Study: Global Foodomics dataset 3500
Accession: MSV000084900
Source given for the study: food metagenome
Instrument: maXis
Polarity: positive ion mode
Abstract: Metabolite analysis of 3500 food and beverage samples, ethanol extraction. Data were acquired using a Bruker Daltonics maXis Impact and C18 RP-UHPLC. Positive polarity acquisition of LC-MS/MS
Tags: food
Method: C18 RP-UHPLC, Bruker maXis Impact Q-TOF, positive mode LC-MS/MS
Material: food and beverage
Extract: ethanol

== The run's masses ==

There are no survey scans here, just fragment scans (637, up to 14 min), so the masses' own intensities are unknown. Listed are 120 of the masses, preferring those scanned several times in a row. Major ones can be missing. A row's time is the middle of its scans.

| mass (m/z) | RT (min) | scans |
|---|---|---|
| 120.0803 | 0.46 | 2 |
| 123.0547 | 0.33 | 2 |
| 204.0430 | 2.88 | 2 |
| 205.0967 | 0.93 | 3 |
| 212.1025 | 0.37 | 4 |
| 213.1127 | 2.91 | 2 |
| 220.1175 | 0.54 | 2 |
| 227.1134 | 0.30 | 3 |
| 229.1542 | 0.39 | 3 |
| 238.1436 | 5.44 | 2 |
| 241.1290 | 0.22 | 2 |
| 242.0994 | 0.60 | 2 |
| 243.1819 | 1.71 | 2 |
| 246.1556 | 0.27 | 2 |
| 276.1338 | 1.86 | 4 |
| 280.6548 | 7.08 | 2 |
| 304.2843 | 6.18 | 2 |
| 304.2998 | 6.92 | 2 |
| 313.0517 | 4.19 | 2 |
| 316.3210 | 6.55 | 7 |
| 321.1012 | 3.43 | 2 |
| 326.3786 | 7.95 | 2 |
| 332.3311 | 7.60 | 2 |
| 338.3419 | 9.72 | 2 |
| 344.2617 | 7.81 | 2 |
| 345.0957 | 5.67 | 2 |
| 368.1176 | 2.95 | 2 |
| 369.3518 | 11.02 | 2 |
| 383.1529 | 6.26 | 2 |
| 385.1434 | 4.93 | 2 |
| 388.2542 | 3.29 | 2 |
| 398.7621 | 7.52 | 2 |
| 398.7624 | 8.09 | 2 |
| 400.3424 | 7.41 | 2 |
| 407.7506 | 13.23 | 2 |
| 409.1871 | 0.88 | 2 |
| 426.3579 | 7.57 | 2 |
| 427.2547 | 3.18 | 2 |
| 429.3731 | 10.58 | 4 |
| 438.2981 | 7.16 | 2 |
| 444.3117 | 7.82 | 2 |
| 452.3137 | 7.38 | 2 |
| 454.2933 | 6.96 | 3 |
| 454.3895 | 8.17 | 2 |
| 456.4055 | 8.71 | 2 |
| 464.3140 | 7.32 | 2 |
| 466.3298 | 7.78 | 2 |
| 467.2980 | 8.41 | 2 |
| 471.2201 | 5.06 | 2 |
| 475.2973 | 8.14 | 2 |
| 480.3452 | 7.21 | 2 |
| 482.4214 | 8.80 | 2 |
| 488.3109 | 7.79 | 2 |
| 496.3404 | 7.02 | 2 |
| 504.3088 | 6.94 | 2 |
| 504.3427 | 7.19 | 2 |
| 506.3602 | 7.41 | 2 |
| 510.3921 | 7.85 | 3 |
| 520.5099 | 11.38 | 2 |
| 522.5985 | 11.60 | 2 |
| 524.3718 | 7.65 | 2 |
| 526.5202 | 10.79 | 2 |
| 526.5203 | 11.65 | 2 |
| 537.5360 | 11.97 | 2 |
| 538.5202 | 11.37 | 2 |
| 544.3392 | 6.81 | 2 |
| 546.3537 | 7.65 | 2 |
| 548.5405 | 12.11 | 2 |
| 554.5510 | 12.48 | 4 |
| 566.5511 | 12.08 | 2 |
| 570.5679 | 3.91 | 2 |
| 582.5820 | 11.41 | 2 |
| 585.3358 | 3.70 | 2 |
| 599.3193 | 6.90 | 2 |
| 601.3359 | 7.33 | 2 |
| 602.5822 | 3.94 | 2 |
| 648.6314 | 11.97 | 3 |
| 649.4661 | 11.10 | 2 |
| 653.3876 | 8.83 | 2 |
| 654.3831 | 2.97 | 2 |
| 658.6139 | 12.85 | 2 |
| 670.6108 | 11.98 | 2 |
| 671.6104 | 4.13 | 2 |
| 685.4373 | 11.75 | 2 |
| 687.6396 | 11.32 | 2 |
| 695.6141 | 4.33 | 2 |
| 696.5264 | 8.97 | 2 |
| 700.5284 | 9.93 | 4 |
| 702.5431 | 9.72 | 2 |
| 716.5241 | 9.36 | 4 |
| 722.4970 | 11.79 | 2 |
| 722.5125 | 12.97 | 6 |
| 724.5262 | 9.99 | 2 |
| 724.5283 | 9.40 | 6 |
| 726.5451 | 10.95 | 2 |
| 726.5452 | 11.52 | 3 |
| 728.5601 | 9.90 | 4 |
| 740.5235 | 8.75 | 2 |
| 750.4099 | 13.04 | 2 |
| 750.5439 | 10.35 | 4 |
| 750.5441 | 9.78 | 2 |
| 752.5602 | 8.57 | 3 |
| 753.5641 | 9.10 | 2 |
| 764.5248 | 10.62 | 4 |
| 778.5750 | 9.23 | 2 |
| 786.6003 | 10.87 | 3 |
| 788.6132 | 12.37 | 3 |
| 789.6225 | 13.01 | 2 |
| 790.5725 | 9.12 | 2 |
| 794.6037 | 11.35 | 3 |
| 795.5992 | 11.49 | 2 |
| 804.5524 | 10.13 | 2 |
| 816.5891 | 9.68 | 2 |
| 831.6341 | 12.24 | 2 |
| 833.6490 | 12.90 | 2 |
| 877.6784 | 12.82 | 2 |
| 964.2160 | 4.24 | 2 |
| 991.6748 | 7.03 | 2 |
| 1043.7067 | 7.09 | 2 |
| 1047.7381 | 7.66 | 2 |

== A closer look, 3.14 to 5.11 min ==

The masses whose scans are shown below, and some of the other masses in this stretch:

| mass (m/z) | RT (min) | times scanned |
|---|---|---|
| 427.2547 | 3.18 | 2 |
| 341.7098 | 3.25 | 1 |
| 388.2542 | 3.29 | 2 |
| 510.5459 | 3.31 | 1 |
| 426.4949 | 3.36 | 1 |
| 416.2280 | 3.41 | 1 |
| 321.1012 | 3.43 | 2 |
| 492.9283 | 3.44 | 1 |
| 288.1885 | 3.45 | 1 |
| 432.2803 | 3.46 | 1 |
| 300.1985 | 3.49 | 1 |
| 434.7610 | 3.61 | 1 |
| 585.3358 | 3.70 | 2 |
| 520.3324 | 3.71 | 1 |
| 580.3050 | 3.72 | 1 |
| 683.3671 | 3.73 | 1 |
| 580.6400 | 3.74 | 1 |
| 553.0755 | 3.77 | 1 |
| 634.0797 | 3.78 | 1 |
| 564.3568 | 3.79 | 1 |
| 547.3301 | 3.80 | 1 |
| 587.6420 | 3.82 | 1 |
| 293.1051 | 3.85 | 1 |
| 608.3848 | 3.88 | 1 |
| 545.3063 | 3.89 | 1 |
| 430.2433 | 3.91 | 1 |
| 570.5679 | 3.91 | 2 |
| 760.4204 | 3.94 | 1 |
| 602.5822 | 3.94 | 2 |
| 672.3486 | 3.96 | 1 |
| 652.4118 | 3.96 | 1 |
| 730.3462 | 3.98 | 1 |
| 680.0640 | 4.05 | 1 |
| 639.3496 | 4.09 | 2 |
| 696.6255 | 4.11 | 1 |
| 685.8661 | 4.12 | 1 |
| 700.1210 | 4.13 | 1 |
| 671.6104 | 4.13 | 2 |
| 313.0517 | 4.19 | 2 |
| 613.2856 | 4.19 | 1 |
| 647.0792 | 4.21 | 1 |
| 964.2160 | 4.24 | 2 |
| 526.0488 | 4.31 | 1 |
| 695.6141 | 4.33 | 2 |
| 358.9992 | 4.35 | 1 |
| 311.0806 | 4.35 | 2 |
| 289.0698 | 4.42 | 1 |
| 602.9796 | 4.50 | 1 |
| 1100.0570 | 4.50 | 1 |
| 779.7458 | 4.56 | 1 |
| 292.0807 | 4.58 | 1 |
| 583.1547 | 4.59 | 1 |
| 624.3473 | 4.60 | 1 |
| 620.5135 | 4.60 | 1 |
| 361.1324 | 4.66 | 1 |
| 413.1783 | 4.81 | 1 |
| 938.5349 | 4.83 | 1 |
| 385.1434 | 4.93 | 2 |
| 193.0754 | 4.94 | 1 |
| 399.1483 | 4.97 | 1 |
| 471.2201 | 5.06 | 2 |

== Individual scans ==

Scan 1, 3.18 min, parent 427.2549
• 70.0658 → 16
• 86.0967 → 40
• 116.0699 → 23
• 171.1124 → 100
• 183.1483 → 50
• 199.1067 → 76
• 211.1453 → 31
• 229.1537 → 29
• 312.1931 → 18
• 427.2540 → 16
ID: C20H35N4O6+; most likely C20H34N4O6 as [M+H]+. No structure assigned. (p = 0.99). Class: Polypeptides.
Candidates for C20H34N4O6 [M+H]+, with the chance of each: CCC(C)C(NC(=O)C1CCCN1C(=O)C(N)C(C)O)C(=O)N1CCCC1C(=O)O (in silico) 0.07; CC(C)CC(NC(=O)C1CCCN1C(=O)C(N)C(C)O)C(=O)N1CCCC1C(=O)O (in silico) 0.06; not listed 0.87
Assigned peaks: 70.0658 C4H8N+; 86.0967 C5H12N+; 116.0699 C5H10NO2+; 171.1124 C8H15N2O2+; 183.1483 C10H19N2O+; 199.1067 C9H15N2O3+; 229.1537 C11H21N2O3+; 427.2540 precursor

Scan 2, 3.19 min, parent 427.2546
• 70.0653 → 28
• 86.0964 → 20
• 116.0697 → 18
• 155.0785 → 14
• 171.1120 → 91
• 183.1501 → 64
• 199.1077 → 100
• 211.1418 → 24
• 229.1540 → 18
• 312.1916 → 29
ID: C20H35N4O6+; most likely C20H34N4O6 as [M+H]+. No structure assigned. (p = 0.99). Class: Polypeptides.
Candidates for C20H34N4O6 [M+H]+, with the chance of each: CCC(C)C(NC(=O)C1CCCN1C(=O)C(N)C(C)O)C(=O)N1CCCC1C(=O)O (in silico) 0.07; CC(C)CC(NC(=O)C1CCCN1C(=O)C(N)C(C)O)C(=O)N1CCCC1C(=O)O (in silico) 0.06; not listed 0.87
Assigned peaks: 70.0653 C4H8N+; 86.0964 C5H12N+; 116.0697 C5H10NO2+; 171.1120 C8H15N2O2+; 199.1077 C9H15N2O3+; 229.1540 C11H21N2O3+; 312.1916 C15H26N3O4+

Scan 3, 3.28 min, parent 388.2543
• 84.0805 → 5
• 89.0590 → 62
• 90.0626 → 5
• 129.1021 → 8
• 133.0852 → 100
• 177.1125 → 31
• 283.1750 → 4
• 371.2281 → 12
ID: [M+NH4]+ of C16H34O9, probably Octaethylene glycol, OCCOCCOCCOCCOCCOCCOCCOCCO. (p = 0.89). Class: Organooxygen compounds.
Candidates for C16H34O9 [M+NH4]+, with the chance of each: Octaethylene glycol, OCCOCCOCCOCCOCCOCCOCCOCCO 0.89; not listed 0.11
Assigned peaks: 89.0590 C4H9O2+ (*CCOCCO); 133.0852 C6H13O3+ (*CCOCCOCCO); 177.1125 C8H17O4+ (*CCOCCOCCOCCO); 283.1750 C12H27O7+ (*OCCOCCOCCOCCOCCOCCO); 371.2281 C16H35O9+

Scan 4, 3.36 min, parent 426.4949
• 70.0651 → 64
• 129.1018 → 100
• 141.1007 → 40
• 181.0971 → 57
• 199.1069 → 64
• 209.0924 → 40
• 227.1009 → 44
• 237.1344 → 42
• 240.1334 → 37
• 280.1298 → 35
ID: Fragments with one fitting formula: 70.0651 C4H8N+. Often a marker: 70.0651 (proline immonium); isomers are possible.

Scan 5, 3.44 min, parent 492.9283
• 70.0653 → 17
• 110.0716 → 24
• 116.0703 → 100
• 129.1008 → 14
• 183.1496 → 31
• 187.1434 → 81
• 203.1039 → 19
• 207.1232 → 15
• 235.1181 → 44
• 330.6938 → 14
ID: Fragments with one fitting formula: 116.0703 C5H10NO2+, 70.0653 C4H8N+. Often a marker: 70.0653 (proline immonium); isomers are possible.

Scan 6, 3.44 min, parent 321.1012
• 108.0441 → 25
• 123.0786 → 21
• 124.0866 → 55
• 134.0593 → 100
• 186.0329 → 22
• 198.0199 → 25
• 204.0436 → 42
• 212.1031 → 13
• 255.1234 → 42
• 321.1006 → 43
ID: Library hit: N4-Acetylsulfamethazine; C14H16N4O3S; [M+H]+; CC(=O)Nc1ccc(S(=O)(=O)Nc2nc(C)cc(C)n2)cc1. Class: Benzenoids > Benzene and substituted derivatives.
Assigned peaks: 108.0441 C6H6NO+; 123.0786 C6H9N3+•; 124.0866 C6H10N3+ (*Nc1nc(C)cc(C)n1); 134.0593 C8H8NO+ (*c1ccc(NC(C)=O)cc1); 186.0329 C6H8N3O2S+ (*S(=O)(=O)Nc1nc(C)cc(C)n1); 198.0199 C6H6N4O2S+•; 204.0436 C6H10N3O3S+; 255.1234 C14H15N4O+; 321.1006 precursor

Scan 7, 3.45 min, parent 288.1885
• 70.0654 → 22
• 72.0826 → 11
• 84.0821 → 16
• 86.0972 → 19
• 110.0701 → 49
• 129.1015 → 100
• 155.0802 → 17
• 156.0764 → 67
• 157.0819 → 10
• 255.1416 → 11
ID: Fragments with one fitting formula: 70.0654 C4H8N+. Often a marker: 70.0654 (proline immonium); isomers are possible.

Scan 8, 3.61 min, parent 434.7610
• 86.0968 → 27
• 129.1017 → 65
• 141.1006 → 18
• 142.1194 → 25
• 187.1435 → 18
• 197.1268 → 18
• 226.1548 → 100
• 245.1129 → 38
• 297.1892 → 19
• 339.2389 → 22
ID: Fragments with one fitting formula: 86.0968 C5H12N+. Often a marker: 86.0968 (leucine or isoleucine immonium); isomers are possible.

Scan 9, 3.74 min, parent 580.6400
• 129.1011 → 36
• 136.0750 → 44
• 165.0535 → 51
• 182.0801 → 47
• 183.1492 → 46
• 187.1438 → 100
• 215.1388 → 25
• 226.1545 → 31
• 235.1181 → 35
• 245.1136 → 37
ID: No confident match or formula.

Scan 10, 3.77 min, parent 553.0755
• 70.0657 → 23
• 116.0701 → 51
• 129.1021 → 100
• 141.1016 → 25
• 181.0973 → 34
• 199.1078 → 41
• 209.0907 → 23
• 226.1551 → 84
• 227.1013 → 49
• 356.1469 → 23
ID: Fragments with one fitting formula: 129.1021 C6H13N2O+, 116.0701 C5H10NO2+, 70.0657 C4H8N+. Often a marker: 70.0657 (proline immonium); isomers are possible.

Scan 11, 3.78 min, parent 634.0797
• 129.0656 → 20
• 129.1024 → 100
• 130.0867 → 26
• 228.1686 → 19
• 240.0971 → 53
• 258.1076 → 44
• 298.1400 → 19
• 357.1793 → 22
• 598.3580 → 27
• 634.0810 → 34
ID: Fragments with one fitting formula: 130.0867 C6H12NO2+, 129.1024 C6H13N2O+, 129.0656 C5H9N2O2+.

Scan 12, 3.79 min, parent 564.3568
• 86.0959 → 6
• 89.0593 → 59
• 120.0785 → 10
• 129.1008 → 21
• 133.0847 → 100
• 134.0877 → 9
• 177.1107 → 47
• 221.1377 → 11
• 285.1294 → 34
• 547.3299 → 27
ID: Ion formula C24H54NO13+; adduct and structure open. (p = 1.00). Class: Organooxygen compounds.
Assigned peaks: 89.0593 C4H9O2+; 133.0847 C6H13O3+; 177.1107 C8H17O4+; 221.1377 C10H21O5+; 547.3299 C24H51O13+

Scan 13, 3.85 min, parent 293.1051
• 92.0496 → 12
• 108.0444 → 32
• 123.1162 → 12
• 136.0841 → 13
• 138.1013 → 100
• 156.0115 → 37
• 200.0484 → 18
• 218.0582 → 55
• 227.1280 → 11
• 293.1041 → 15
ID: C13H17N4O2S+; most likely C13H16N4O2S as [M+H]+. No structure assigned. (p = 0.99). Class: Benzene and substituted derivatives.
Candidates for C13H16N4O2S [M+H]+, with the chance of each: 4-amino-N-(4,5,6-trimethylpyrimidin-2-yl)benzenesulfonamide, Cc1nc(NS(=O)(=O)c2ccc(N)cc2)nc(C)c1C 0.18; CCc1cc(C)nc(NS(=O)(=O)c2ccc(N)cc2)n1 0.08; not listed 0.74
Assigned peaks: 92.0496 C6H6N+; 108.0444 C6H6NO+; 123.1162 C9H15+; 138.1013 C7H12N3+; 156.0115 C6H6NO2S+; 200.0484 C7H10N3O2S+; 227.1280 C13H15N4+; 293.1041 precursor

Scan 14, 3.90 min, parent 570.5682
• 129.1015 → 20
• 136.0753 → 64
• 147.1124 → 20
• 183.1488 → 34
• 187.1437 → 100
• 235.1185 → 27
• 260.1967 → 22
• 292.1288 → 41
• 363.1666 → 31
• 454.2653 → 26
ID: Fragments with one fitting formula: 147.1124 C6H15N2O2+.

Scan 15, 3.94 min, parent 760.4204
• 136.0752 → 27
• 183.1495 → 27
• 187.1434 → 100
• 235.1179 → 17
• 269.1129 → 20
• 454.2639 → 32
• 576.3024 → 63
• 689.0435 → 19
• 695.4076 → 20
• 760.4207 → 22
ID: Not annotated.

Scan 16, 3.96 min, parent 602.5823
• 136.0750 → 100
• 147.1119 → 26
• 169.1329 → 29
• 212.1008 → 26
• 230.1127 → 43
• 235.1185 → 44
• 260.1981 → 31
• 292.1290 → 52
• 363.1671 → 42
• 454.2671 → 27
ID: Fragments with one fitting formula: 147.1119 C6H15N2O2+.

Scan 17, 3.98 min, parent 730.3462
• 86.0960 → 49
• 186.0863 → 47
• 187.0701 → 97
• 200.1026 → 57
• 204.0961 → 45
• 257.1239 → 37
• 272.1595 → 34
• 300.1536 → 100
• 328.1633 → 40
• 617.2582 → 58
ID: Fragments with one fitting formula: 86.0960 C5H12N+. Often a marker: 86.0960 (leucine or isoleucine immonium); isomers are possible.

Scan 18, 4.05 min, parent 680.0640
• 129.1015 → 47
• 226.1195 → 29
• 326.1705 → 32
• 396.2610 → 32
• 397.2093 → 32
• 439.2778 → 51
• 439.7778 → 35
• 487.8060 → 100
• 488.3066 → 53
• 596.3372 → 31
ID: Unassigned.

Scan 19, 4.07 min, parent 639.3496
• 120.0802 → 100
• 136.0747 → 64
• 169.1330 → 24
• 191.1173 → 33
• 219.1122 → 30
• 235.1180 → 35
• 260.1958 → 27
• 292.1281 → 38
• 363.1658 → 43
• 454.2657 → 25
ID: Fragments with one fitting formula: 120.0802 C8H10N+. Often a marker: 120.0802 (phenylalanine immonium); isomers are possible.

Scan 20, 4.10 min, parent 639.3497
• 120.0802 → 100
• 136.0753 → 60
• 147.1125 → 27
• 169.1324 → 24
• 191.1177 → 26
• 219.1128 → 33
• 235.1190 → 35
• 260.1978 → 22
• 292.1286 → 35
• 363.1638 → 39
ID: Fragments with one fitting formula: 147.1125 C6H15N2O2+, 120.0802 C8H10N+. Often a marker: 120.0802 (phenylalanine immonium); isomers are possible.

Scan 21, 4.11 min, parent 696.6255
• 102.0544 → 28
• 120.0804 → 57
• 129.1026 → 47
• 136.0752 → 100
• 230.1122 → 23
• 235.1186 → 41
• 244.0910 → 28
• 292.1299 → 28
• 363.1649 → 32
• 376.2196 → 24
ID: Fragments with one fitting formula: 129.1026 C6H13N2O+, 120.0804 C8H10N+, 102.0544 C4H8NO2+. Often a marker: 120.0804 (phenylalanine immonium); isomers are possible. Formula candidates: C41H82N3O5+, score 0.35.

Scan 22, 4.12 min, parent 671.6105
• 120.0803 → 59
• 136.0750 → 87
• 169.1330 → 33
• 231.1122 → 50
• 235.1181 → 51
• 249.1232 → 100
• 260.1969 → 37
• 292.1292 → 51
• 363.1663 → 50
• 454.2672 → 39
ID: Fragments with one fitting formula: 120.0803 C8H10N+. Often a marker: 120.0803 (phenylalanine immonium); isomers are possible.

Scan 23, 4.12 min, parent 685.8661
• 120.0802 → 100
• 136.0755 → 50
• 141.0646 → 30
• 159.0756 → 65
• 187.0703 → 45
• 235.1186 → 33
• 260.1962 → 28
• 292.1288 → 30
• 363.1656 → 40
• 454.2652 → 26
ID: Fragments with one fitting formula: 159.0756 C6H11N2O3+, 141.0646 C6H9N2O2+, 136.0755 C8H10NO+, 120.0802 C8H10N+. Often a marker: 136.0755 (tyrosine immonium), 120.0802 (phenylalanine immonium); isomers are possible.

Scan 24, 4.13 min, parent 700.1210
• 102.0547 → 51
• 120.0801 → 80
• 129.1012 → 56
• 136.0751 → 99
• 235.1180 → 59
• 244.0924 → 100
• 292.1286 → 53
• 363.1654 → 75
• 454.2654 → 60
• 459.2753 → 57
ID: Fragments with one fitting formula: 120.0801 C8H10N+, 102.0547 C4H8NO2+. Often a marker: 120.0801 (phenylalanine immonium); isomers are possible.

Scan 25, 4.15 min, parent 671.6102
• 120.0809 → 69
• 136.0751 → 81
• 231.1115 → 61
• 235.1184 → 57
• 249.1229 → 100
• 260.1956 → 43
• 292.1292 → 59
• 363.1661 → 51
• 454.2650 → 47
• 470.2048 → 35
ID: Fragments with one fitting formula: 120.0809 C8H10N+. Often a marker: 120.0809 (phenylalanine immonium); isomers are possible. Formula candidates: C43H79N2O3+, score 0.12.

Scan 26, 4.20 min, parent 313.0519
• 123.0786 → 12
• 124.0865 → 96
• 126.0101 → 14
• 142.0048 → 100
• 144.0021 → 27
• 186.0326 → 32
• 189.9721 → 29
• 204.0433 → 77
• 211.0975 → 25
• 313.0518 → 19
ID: [M+H]+ of C12H13ClN4O2S; best candidate, uncertain: Cc1cc(C)nc(NS(=O)(=O)c2ccc(N)c(Cl)c2)n1. (p = 0.65). Class: Benzene and substituted derivatives.
Candidates for C12H13ClN4O2S [M+H]+, with the chance of each: Cc1cc(C)nc(NS(=O)(=O)c2ccc(N)c(Cl)c2)n1 0.65; Cc1cc(C)nc(NS(=O)(=O)c2ccc(N)cc2Cl)n1 0.05; not listed 0.30
Assigned peaks: 123.0786 C6H9N3+•; 124.0865 C6H10N3+; 126.0101 C6H5ClN+; 142.0048 C6H5ClNO+; 186.0326 C6H8N3O2S+; 189.9721 C6H5ClNO2S+; 204.0433 C11H9ClN2+•; 211.0975 C12H11N4+; 313.0518 precursor

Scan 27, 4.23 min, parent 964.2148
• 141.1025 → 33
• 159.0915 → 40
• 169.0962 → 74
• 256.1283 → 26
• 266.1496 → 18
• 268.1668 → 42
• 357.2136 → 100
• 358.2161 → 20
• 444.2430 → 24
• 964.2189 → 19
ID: Fragments with one fitting formula: 159.0915 C10H11N2+, 141.1025 C7H13N2O+. Often a marker: 159.0915 (tryptophan immonium); isomers are possible.

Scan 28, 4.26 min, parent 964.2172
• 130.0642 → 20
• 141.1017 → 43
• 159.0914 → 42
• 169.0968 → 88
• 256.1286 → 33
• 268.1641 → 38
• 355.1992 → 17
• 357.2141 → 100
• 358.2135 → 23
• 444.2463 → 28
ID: Fragments with one fitting formula: 159.0914 C10H11N2+, 130.0642 C9H8N+. Often a marker: 159.0914 (tryptophan immonium), 130.0642 (indole methylene); isomers are possible.

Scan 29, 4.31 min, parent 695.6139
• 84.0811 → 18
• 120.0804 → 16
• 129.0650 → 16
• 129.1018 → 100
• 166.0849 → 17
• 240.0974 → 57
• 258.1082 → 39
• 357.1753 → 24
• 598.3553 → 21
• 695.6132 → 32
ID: Fragments with one fitting formula: 129.0650 C5H9N2O2+, 120.0804 C8H10N+, 84.0811 C5H10N+. Often a marker: 120.0804 (phenylalanine immonium), 84.0811 (lysine or pipecolate immonium); isomers are possible.

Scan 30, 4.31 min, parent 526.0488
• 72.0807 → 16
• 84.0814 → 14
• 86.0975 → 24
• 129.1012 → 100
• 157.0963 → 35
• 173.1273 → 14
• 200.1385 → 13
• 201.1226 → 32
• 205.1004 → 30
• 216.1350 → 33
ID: Fragments with one fitting formula: 84.0814 C5H10N+, 72.0807 C4H10N+.

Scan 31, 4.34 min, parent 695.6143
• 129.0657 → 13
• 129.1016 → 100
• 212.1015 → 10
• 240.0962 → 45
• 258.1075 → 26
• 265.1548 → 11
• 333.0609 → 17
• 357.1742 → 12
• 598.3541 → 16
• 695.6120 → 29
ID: Unknown.

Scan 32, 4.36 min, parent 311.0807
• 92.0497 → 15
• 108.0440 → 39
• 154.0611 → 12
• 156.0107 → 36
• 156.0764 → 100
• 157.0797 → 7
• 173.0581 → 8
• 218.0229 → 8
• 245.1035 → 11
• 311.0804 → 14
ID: [M+H]+ of C12H14N4O4S, probably Sulfadimethoxine, COc1cc(NS(=O)(=O)c2ccc(N)cc2)nc(OC)n1. (p = 0.79). Class: Benzene and substituted derivatives.
Candidates for C12H14N4O4S [M+H]+, with the chance of each: Sulfadimethoxine, COc1cc(NS(=O)(=O)c2ccc(N)cc2)nc(OC)n1 0.79; sulphamoprine, COc1cc(OC)nc(NS(=O)(=O)c2ccc(N)cc2)n1 0.09; Sulfadoxine, COc1ncnc(NS(=O)(=O)c2ccc(N)cc2)c1OC 0.05; not listed 0.07
Assigned peaks: 92.0497 C6H6N+ (*c1ccc(N)cc1); 108.0440 C6H6NO+; 154.0611 C6H8N3O2+ (*Nc1cc(OC)nc(OC)n1); 156.0107 C6H6NO2S+ (*S(=O)(=O)c1ccc(N)cc1); 156.0764 C6H10N3O2+ (*Nc1cc(OC)nc(OC)n1); 218.0229 C6H8N3O4S+ (*S(=O)(=O)Nc1cc(OC)nc(OC)n1); 245.1035 C12H13N4O2+; 311.0804 precursor

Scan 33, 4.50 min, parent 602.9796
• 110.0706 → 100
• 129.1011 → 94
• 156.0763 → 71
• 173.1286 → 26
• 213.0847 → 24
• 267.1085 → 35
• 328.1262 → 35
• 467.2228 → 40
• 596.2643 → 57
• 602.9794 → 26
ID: Fragments with one fitting formula: 110.0706 C5H8N3+. Often a marker: 110.0706 (histidine immonium); isomers are possible.

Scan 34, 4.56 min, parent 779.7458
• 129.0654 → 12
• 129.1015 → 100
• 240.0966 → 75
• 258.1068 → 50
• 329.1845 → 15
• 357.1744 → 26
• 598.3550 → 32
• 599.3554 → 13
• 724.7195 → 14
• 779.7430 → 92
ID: Fragments with one fitting formula: 129.0654 C5H9N2O2+.

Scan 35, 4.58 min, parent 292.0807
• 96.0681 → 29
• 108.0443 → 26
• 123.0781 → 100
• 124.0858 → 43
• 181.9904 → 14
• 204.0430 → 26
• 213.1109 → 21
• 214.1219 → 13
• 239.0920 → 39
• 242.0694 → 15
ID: Fragments with one fitting formula: 124.0858 C6H10N3+, 108.0443 C6H6NO+.

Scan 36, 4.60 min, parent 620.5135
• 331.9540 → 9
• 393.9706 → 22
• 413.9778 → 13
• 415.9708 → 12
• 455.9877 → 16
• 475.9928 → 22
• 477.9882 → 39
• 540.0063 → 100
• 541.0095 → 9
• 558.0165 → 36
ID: Likely inorganic or metal-containing ion. (p = 0.80)

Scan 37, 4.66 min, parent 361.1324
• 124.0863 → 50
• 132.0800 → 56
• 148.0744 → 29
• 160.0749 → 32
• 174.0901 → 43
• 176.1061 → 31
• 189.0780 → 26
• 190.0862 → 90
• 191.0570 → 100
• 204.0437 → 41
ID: C17H21N4O3S+; most likely C17H20N4O3S as [M+H]+. No structure assigned. (p = 0.92).
Candidates for C17H20N4O3S [M+H]+, with the chance of each: Cc1cc(C)nc(NS(=O)(=O)c2ccc3c(c2)C(C)(C)CC(=O)N3)n1 (in silico) 0.15; CC(=O)C=C(C)Nc1ccc(S(=O)(=O)Nc2nc(C)cc(C)n2)cc1 0.04; not listed 0.81
Assigned peaks: 124.0863 C6H10N3+; 132.0800 C9H10N+; 148.0744 C9H10NO+; 160.0749 C10H10NO+; 174.0901 C11H12NO+; 176.1061 C11H14NO+; 189.0780 C11H11NO2+•; 190.0862 C11H12NO2+; 191.0570 C10H9NO3+•

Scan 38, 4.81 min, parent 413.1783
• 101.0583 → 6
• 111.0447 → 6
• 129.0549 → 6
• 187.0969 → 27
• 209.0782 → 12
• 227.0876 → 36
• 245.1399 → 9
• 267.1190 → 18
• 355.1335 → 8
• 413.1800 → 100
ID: Neutral losses: C6H10O4 to 267.1190. Fragments with one fitting formula: 129.0549 C6H9O3+.

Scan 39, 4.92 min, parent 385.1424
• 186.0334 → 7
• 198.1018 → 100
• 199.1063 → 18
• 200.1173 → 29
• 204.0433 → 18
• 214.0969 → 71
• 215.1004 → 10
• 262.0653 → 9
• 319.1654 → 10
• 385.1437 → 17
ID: C18H21N6O2S+; most likely C18H20N6O2S as [M+H]+. No structure assigned. (p = 0.97). Class: Benzene and substituted derivatives.
Candidates for C18H20N6O2S [M+H]+, with the chance of each: Cc1cc(C)nc(Nc2ccc(S(=O)(=O)Nc3nc(C)cc(C)n3)cc2)n1 (in silico) 0.23; not listed 0.77
Assigned peaks: 200.1173 C12H14N3+; 214.0969 C12H12N3O+; 319.1654 C18H19N6+; 385.1437 precursor

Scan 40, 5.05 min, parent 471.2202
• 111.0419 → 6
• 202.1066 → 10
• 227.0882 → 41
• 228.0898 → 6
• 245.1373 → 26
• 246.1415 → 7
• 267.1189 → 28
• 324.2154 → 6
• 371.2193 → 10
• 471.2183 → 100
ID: C21H36NaO10+; most likely C21H36O10 as [M+Na]+. No structure assigned. (p = 0.94).
Assigned peaks: 111.0419 C4H8NaO2+; 227.0882 C9H16NaO5+; 245.1373 C12H21O5+; 267.1189 C12H20NaO5+; 471.2183 precursor

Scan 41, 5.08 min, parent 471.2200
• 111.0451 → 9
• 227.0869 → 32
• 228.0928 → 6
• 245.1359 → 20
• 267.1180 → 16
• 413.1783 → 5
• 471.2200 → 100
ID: C21H36NaO10+; most likely C21H36O10 as [M+Na]+. No structure assigned.

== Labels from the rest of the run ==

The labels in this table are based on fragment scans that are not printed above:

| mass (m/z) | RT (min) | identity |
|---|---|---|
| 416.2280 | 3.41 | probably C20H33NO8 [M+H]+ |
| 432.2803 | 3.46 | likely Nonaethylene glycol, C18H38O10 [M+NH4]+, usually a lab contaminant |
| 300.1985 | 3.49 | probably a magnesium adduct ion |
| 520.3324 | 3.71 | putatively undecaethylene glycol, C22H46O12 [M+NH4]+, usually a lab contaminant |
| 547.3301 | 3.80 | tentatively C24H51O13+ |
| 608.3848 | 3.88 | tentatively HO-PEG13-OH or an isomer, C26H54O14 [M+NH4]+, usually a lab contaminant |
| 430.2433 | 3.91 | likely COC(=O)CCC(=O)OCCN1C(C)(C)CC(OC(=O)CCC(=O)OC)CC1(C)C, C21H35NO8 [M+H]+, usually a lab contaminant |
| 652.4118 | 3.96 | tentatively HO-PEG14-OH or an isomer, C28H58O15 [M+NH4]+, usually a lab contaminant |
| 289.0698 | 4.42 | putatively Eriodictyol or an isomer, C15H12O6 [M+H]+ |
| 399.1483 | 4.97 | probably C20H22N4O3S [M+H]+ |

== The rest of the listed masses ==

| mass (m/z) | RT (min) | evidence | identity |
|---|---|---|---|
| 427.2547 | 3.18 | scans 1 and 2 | probably C20H34N4O6 [M+H]+ |
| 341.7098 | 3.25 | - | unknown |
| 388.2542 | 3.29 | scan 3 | likely Octaethylene glycol, C16H34O9 [M+NH4]+, usually a lab contaminant |
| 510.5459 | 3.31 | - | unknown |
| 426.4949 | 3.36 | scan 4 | unknown |
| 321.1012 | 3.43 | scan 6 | putatively N4-Acetylsulfamethazine, C14H16N4O3S [M+H]+ |
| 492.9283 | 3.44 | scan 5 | unknown |
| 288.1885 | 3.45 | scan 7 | unknown |
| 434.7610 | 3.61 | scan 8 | unknown |
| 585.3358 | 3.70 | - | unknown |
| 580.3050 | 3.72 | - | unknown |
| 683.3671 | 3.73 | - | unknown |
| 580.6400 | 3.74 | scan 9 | unknown |
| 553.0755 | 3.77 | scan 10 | unknown |
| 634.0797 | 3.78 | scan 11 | unknown |
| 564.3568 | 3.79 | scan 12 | C24H54NO13+ |
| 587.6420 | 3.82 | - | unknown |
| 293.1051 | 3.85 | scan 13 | probably C13H16N4O2S [M+H]+ |
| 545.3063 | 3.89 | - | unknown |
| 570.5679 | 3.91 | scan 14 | unknown |
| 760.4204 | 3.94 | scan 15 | unknown |
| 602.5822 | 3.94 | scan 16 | unknown |
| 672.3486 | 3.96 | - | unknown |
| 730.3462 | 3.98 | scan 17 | unknown |
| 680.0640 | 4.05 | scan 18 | unknown |
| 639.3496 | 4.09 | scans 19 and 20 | unknown |
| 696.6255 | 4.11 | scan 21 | unknown |
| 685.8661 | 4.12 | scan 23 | unknown |
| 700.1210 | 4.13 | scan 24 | unknown |
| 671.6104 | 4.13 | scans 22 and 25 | unknown |
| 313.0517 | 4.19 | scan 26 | tentatively Cc1cc(C)nc(NS(=O)(=O)c2ccc(N)c(Cl)c2)n1, C12H13ClN4O2S [M+H]+, often an added standard |
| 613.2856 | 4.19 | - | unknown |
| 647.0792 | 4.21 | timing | probably [2M+Na]+ of the molecule that gives 313.0517 (tentatively Cc1cc(C)nc(NS(=O)(=O)c2ccc(N)c(Cl)c2)n1), often an added standard |
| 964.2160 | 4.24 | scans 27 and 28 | unknown |
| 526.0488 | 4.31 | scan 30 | unknown |
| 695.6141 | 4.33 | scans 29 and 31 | unknown |
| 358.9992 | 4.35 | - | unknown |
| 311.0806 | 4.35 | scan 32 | likely Sulfadimethoxine, C12H14N4O4S [M+H]+, often an added standard |
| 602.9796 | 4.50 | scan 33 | unknown |
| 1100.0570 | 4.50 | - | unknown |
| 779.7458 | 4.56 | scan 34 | unknown |
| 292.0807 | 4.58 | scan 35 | unknown |
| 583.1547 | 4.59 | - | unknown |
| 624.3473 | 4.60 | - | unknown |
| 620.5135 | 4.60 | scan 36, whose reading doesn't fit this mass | unknown |
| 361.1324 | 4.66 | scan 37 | probably C17H20N4O3S [M+H]+ |
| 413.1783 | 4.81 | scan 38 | unknown |
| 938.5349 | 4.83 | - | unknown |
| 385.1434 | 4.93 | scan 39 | probably C18H20N6O2S [M+H]+ |
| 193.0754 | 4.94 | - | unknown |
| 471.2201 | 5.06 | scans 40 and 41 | probably C21H36O10 [M+Na]+ |

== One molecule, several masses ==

- At 4.19 min, 2 masses probably come from one molecule, tentatively Cc1cc(C)nc(NS(=O)(=O)c2ccc(N)c(Cl)c2)n1 (C12H13ClN4O2S), often an added standard: 313.0517 [M+H]+ and 647.0792 [2M+Na]+.